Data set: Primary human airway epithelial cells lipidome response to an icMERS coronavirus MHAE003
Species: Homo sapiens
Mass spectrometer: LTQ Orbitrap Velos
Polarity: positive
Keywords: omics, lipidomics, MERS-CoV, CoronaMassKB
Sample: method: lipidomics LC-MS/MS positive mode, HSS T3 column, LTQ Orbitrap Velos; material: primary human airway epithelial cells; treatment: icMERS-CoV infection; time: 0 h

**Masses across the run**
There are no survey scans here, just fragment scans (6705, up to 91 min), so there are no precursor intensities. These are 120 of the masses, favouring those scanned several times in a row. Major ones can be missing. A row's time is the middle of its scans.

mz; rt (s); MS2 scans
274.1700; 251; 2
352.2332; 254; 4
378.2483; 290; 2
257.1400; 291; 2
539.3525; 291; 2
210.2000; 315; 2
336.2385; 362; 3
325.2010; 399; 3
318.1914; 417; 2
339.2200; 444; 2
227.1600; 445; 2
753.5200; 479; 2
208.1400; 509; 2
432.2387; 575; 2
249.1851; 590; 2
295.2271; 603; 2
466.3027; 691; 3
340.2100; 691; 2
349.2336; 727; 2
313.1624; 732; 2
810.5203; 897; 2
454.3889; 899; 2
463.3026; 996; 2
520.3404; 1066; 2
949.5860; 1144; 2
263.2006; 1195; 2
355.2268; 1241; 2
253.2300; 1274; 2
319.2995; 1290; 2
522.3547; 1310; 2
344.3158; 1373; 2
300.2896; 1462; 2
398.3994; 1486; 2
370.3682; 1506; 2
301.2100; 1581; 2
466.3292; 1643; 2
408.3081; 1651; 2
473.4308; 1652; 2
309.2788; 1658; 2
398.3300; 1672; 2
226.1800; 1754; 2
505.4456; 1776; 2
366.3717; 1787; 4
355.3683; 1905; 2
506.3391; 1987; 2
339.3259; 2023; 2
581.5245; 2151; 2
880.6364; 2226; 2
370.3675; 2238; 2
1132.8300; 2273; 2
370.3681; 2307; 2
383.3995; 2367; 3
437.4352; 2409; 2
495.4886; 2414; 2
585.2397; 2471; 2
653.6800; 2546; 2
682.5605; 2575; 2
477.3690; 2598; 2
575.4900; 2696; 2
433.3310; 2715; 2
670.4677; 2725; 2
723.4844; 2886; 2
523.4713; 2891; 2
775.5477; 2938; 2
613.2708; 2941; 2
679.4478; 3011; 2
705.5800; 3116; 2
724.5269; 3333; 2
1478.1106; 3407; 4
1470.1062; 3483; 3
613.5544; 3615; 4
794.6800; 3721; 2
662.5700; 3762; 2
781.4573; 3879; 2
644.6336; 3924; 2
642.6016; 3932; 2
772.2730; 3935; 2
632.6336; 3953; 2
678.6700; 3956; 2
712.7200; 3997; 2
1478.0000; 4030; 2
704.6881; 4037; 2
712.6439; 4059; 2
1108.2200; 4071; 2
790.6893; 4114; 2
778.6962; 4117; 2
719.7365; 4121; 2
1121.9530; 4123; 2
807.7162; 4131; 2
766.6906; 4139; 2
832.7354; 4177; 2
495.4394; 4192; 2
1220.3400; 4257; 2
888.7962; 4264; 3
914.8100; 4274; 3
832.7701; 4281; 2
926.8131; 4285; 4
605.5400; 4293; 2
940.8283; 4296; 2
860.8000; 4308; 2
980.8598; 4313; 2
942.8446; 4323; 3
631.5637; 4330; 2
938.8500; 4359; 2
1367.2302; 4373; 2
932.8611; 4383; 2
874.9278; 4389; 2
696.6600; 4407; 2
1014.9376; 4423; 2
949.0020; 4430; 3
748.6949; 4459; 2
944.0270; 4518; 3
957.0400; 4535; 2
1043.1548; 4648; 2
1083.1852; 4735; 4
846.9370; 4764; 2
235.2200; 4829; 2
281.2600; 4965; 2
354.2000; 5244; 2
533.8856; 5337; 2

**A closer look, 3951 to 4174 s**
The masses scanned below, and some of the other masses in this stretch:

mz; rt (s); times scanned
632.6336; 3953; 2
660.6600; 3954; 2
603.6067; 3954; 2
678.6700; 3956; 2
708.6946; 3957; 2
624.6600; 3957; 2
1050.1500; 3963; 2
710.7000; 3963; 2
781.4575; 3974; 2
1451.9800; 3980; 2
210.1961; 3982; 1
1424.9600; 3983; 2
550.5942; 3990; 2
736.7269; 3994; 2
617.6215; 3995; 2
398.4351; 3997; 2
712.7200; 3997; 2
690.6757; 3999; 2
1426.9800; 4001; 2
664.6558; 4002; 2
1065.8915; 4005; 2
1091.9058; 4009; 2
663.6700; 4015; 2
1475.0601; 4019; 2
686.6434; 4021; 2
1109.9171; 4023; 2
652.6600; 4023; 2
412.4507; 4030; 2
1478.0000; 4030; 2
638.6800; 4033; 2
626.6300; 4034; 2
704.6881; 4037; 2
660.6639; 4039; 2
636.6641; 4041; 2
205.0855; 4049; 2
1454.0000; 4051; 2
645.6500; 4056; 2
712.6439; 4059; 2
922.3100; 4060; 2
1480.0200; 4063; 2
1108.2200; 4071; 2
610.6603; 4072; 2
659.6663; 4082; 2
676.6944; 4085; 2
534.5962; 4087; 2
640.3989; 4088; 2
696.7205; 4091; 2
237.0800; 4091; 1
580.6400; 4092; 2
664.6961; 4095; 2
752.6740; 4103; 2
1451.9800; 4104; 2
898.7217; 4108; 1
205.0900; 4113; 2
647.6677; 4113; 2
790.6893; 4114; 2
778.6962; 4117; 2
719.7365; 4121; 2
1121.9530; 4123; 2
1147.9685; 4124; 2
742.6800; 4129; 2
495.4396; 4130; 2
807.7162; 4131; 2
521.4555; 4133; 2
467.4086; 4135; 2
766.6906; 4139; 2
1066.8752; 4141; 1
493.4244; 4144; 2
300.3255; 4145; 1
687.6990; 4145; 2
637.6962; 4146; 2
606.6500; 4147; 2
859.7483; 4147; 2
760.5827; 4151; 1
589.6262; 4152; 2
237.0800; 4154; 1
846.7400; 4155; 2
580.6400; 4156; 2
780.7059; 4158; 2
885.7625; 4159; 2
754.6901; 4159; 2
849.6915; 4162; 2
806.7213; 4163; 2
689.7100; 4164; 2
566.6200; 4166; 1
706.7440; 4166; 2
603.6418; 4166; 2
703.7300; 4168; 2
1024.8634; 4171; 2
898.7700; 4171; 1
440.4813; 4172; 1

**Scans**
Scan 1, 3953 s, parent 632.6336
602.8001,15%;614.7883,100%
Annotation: Composition C42H82NO2+; not identified further. A better scan would help confirm this. Much of the strong signal is not assigned to this ion.

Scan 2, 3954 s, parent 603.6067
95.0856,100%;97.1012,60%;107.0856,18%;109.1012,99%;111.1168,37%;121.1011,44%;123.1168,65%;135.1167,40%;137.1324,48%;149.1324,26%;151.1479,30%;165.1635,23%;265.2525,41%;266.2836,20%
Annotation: Formula only (level 4): ion C41H79O2+; adduct uncertain.
Assigned peaks:
  265.2525 = C18H33O+
  165.1635 = C12H21+
  151.1479 = C11H19+
  149.1324 = C11H17+
  137.1324 = C10H17+
  135.1167 = C10H15+
  123.1168 = C9H15+
  121.1011 = C9H13+
  111.1168 = C8H15+
  109.1012 = C8H13+
  107.0856 = C8H11+
  97.1012 = C7H13+
  95.0856 = C7H11+

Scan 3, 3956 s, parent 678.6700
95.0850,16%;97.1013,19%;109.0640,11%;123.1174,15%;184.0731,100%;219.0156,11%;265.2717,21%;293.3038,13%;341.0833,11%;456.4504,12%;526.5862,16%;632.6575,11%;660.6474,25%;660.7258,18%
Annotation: Fragments with one fitting formula: 123.1174 C9H15+, 97.1013 C7H13+.

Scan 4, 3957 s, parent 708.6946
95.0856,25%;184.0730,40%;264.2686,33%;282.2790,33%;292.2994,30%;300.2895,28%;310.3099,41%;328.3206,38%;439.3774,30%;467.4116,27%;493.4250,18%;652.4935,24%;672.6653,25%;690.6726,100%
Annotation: Fragments with one fitting formula: 95.0856 C7H11+.

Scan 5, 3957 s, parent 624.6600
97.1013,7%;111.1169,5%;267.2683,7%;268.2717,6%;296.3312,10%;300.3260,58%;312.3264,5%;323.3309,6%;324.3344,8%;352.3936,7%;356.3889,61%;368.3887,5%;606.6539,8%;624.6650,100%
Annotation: Precursor loses H2O to 606.6539. Fragments with one fitting formula: 111.1169 C8H15+, 97.1013 C7H13+. Formula candidates: C41H86NO2+ 0.27.

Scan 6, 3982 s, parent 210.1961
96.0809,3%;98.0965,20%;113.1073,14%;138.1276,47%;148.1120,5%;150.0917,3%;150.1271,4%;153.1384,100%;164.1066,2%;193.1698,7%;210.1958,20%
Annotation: C12H24N3+; most likely C12H23N3 as [M+H]+. No structure assigned. (p = 0.85).
Assigned peaks:
  210.1958 = precursor
  193.1698 = C12H21N2+ loss of NH3
  153.1384 = C9H17N2+ loss of C3H7N
  138.1276 = C9H16N+ loss of C3H8N2
  113.1073 = C6H13N2+ loss of C6H11N
  98.0965 = C6H12N+

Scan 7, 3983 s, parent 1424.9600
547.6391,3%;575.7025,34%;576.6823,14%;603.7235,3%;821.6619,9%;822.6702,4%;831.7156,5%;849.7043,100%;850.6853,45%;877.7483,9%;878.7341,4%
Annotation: Tentative composition C77H142NaO17P2+. The selected precursor is its M+1 isotope peak.

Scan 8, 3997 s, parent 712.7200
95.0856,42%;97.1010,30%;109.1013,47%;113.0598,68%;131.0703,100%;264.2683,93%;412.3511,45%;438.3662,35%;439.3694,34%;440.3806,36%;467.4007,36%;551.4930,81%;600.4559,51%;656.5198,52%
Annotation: Fragments with one fitting formula: 109.1013 C8H13+, 97.1010 C7H13+, 95.0856 C7H11+.

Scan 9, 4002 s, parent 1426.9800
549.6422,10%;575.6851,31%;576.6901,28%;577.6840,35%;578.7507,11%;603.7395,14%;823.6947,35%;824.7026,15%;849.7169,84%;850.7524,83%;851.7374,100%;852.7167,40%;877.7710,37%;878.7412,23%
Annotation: Tentative composition C77H144NaO17P2+. The selected precursor is its M+1 isotope peak.

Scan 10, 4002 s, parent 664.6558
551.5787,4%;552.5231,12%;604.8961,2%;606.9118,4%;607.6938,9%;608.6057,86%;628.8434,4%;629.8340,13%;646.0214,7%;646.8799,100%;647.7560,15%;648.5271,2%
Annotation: Tentative composition C43H86NO3+. Another ion of the same compound would help confirm this.

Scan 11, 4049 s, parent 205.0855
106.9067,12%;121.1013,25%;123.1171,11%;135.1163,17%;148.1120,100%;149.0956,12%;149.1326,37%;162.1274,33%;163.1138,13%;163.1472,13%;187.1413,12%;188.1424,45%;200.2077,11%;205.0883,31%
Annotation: Tentative composition C12H13O3+. A better scan would help confirm this.

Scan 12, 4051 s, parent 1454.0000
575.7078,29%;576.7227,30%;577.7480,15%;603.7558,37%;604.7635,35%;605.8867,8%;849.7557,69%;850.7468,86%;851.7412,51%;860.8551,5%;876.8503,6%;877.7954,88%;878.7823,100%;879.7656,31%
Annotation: Tentative composition C79H146NaO17P2+. The selected precursor is its M+2 isotope peak.

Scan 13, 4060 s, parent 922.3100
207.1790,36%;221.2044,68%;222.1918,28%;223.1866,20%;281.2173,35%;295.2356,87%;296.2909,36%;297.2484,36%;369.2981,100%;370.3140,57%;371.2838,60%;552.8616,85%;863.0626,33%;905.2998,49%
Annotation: Likely siloxane background ion. A better scan would help confirm this. (p = 0.93)

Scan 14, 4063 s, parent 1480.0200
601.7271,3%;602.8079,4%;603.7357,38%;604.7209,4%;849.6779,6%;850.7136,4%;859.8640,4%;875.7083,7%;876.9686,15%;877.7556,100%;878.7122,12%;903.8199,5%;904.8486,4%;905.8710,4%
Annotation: Tentative composition C81H150NaO17P2+. A better scan would help confirm this. Much of the strong signal is not assigned to this ion.

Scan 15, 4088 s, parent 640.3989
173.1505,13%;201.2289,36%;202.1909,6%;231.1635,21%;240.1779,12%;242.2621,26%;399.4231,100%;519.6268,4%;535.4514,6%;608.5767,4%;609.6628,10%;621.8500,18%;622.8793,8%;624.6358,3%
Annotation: Composition C42H50N5O+; not identified further. A better scan would help confirm this.

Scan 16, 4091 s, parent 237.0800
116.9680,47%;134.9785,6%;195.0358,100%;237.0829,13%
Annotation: Likely inorganic or metal-containing ion. (p = 0.93)

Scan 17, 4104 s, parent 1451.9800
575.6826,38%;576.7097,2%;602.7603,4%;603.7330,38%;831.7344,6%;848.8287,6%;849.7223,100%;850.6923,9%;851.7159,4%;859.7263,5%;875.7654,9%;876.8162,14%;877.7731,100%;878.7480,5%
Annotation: Tentative composition C79H146NaO17P2+. A better scan would help confirm this. Much of the strong signal is not assigned to this ion.

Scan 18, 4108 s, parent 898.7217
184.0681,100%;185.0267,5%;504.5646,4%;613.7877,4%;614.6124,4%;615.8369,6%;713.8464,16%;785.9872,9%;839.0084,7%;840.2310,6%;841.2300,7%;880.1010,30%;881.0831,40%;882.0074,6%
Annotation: Tentative composition C52H101NO8P+.

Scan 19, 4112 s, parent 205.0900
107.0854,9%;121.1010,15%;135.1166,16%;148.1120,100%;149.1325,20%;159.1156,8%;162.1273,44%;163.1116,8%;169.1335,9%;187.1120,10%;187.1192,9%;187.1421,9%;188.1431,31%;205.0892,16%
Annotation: No confident match or formula.

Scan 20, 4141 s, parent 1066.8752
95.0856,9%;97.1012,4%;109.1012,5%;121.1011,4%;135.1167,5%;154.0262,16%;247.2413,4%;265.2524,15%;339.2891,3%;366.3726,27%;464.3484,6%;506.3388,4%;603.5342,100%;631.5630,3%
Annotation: Fragments with one fitting formula: 135.1167 C10H15+, 109.1012 C8H13+, 95.0856 C7H11+.

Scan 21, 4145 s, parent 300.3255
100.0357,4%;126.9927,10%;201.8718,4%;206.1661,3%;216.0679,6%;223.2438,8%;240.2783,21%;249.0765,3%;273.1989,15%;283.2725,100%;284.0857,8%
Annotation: Tentative composition C19H42NO+. Much of the strong signal is not assigned to this ion.

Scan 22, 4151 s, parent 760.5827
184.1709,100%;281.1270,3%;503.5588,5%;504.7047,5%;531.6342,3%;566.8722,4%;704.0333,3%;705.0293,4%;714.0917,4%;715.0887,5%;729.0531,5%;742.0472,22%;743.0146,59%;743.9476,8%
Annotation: Tentative composition C42H83NO8P+. (p = 0.82).
Assigned peaks:
  503.5588 = C36H71+
  184.1709 = C11H22NO+

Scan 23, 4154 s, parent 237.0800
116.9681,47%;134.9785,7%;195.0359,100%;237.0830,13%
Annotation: Likely inorganic or metal-containing ion. (p = 0.93)

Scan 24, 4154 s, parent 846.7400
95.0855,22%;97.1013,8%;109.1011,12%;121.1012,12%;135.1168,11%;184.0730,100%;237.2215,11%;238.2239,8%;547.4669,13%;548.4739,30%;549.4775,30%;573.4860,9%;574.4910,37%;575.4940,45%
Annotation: Fragments with one fitting formula: 135.1168 C10H15+, 121.1012 C9H13+, 109.1011 C8H13+, 97.1013 C7H13+, 95.0855 C7H11+.

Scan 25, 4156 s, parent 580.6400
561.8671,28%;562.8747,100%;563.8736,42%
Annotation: Likely inorganic or metal-containing ion. A better scan would help confirm this. (p = 0.78)

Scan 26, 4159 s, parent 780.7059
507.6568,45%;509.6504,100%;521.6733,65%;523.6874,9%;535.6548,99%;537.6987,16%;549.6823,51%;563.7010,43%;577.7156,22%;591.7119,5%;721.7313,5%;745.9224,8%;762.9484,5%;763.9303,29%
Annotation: Composition C48H94NO6+; not identified further. A better scan would help confirm this.

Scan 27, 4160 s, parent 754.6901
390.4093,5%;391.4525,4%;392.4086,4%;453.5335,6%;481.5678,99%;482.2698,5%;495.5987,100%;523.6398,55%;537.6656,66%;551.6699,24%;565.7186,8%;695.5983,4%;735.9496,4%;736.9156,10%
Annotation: Tentative composition C46H92NO6+.

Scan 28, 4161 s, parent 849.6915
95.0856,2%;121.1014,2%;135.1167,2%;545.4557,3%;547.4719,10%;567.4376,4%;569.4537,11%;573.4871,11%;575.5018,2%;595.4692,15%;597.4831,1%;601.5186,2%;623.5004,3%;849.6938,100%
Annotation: Tentative composition C53H94NaO6+.
Assigned peaks:
  849.6938 = precursor
  135.1167 = C10H15+
  121.1014 = C9H13+
  95.0856 = C7H11+

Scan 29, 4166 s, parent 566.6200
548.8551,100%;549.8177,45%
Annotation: Likely inorganic or metal-containing ion. A better scan would help confirm this. (p = 0.71)

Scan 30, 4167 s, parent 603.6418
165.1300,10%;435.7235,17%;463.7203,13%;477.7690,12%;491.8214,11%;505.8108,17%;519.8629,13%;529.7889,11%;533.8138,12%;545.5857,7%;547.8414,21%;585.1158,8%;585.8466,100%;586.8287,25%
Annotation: Tentative composition C42H83O+. A better scan would help confirm this.

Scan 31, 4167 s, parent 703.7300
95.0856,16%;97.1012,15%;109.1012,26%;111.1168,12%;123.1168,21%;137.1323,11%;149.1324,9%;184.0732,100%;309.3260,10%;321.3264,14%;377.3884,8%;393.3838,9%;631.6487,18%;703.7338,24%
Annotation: Fragments with one fitting formula: 149.1324 C11H17+, 137.1323 C10H17+, 123.1168 C9H15+, 111.1168 C8H15+, 109.1012 C8H13+, 97.1012 C7H13+, 95.0856 C7H11+.

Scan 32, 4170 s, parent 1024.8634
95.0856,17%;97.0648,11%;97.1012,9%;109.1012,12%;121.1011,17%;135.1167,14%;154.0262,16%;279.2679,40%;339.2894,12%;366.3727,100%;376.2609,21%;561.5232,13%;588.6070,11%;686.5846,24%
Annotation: Fragments with one fitting formula: 135.1167 C10H15+, 121.1011 C9H13+, 109.1012 C8H13+, 97.1012 C7H13+, 95.0856 C7H11+.

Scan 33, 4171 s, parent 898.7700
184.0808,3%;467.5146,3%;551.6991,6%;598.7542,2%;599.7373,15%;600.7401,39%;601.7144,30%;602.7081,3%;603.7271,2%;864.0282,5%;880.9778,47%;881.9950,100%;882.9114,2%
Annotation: Tentative composition C57H102NO6+. The selected precursor is its M+2 isotope peak.

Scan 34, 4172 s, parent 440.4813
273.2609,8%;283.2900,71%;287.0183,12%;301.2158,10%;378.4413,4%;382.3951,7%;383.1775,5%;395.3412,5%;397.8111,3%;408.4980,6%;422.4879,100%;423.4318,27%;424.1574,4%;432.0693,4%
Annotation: Tentative composition C29H62NO+. A better scan would help confirm this. Much of the strong signal is not assigned to this ion.

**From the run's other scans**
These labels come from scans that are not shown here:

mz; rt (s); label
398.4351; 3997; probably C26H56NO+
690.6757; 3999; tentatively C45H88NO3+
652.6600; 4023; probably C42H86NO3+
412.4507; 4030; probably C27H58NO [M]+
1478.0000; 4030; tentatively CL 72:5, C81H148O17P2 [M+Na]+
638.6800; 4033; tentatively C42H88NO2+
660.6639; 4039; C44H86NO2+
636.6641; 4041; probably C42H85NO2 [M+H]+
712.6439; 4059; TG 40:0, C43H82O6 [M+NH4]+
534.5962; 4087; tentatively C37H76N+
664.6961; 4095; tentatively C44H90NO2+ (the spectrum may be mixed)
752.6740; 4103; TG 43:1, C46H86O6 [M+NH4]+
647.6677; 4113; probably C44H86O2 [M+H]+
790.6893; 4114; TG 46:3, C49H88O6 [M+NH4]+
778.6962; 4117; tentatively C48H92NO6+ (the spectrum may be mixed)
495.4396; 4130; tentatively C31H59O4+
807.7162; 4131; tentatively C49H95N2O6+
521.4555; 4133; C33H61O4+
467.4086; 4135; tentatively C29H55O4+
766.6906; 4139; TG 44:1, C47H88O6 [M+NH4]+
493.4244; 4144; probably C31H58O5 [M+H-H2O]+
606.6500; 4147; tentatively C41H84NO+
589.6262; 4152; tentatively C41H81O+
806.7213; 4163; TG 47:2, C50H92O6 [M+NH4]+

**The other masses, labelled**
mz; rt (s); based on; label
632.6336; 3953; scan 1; probably C42H82NO2+ (the spectrum may be mixed)
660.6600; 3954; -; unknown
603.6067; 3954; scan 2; C41H79O2+
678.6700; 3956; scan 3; unknown
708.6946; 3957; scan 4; unknown
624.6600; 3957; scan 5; unknown
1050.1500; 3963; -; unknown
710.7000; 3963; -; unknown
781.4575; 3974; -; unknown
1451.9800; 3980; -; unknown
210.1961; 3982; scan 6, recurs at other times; probably C12H23N3 [M+H]+ (perhaps background, or a peak's tail)
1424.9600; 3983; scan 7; perhaps an isotope peak of C77H142NaO17P2+
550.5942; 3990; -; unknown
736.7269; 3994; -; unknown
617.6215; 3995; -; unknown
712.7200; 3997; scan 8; unknown
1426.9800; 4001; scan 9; perhaps an isotope peak of C77H144NaO17P2+
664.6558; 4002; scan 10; tentatively C43H86NO3+
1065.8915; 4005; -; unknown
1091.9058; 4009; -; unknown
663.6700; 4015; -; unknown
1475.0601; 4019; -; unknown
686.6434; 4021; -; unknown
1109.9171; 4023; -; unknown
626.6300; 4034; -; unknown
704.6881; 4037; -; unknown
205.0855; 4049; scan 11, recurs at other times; tentatively C12H13O3+ (perhaps background, or a peak's tail)
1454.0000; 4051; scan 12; perhaps an isotope peak of C79H146NaO17P2+
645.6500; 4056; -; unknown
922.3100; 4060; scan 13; probably a siloxane background ion
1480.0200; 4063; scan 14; tentatively C81H150NaO17P2+ (the spectrum may be mixed)
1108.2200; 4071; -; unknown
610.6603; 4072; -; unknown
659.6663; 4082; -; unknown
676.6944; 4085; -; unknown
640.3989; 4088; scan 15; probably C42H50N5O+
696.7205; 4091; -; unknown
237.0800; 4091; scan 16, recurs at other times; probably an inorganic or metal-containing ion (perhaps background, or a peak's tail)
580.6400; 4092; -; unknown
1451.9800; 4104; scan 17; tentatively C79H146NaO17P2+ (the spectrum may be mixed)
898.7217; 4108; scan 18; tentatively C52H101NO8P+
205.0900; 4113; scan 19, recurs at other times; unknown (perhaps background, or a peak's tail)
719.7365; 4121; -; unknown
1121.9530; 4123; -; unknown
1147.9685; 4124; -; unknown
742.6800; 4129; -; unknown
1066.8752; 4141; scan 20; unknown
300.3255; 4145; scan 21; tentatively C19H42NO+ (the spectrum may be mixed)
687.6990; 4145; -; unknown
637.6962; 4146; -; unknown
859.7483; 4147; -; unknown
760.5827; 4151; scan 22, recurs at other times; tentatively C42H83NO8P+ (perhaps background, or a peak's tail)
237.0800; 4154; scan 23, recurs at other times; probably an inorganic or metal-containing ion (perhaps background, or a peak's tail)
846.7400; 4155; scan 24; unknown
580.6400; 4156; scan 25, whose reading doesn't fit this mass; unknown
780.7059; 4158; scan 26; probably C48H94NO6+
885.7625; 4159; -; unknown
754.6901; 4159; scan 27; tentatively C46H92NO6+
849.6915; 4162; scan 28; tentatively C53H94NaO6+
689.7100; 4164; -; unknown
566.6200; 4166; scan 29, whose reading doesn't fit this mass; unknown
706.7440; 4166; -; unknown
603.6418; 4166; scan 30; tentatively C42H83O+
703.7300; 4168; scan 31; unknown
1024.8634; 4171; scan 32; unknown
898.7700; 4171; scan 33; perhaps an isotope peak of C57H102NO6+
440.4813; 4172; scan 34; tentatively C29H62NO+ (the spectrum may be mixed)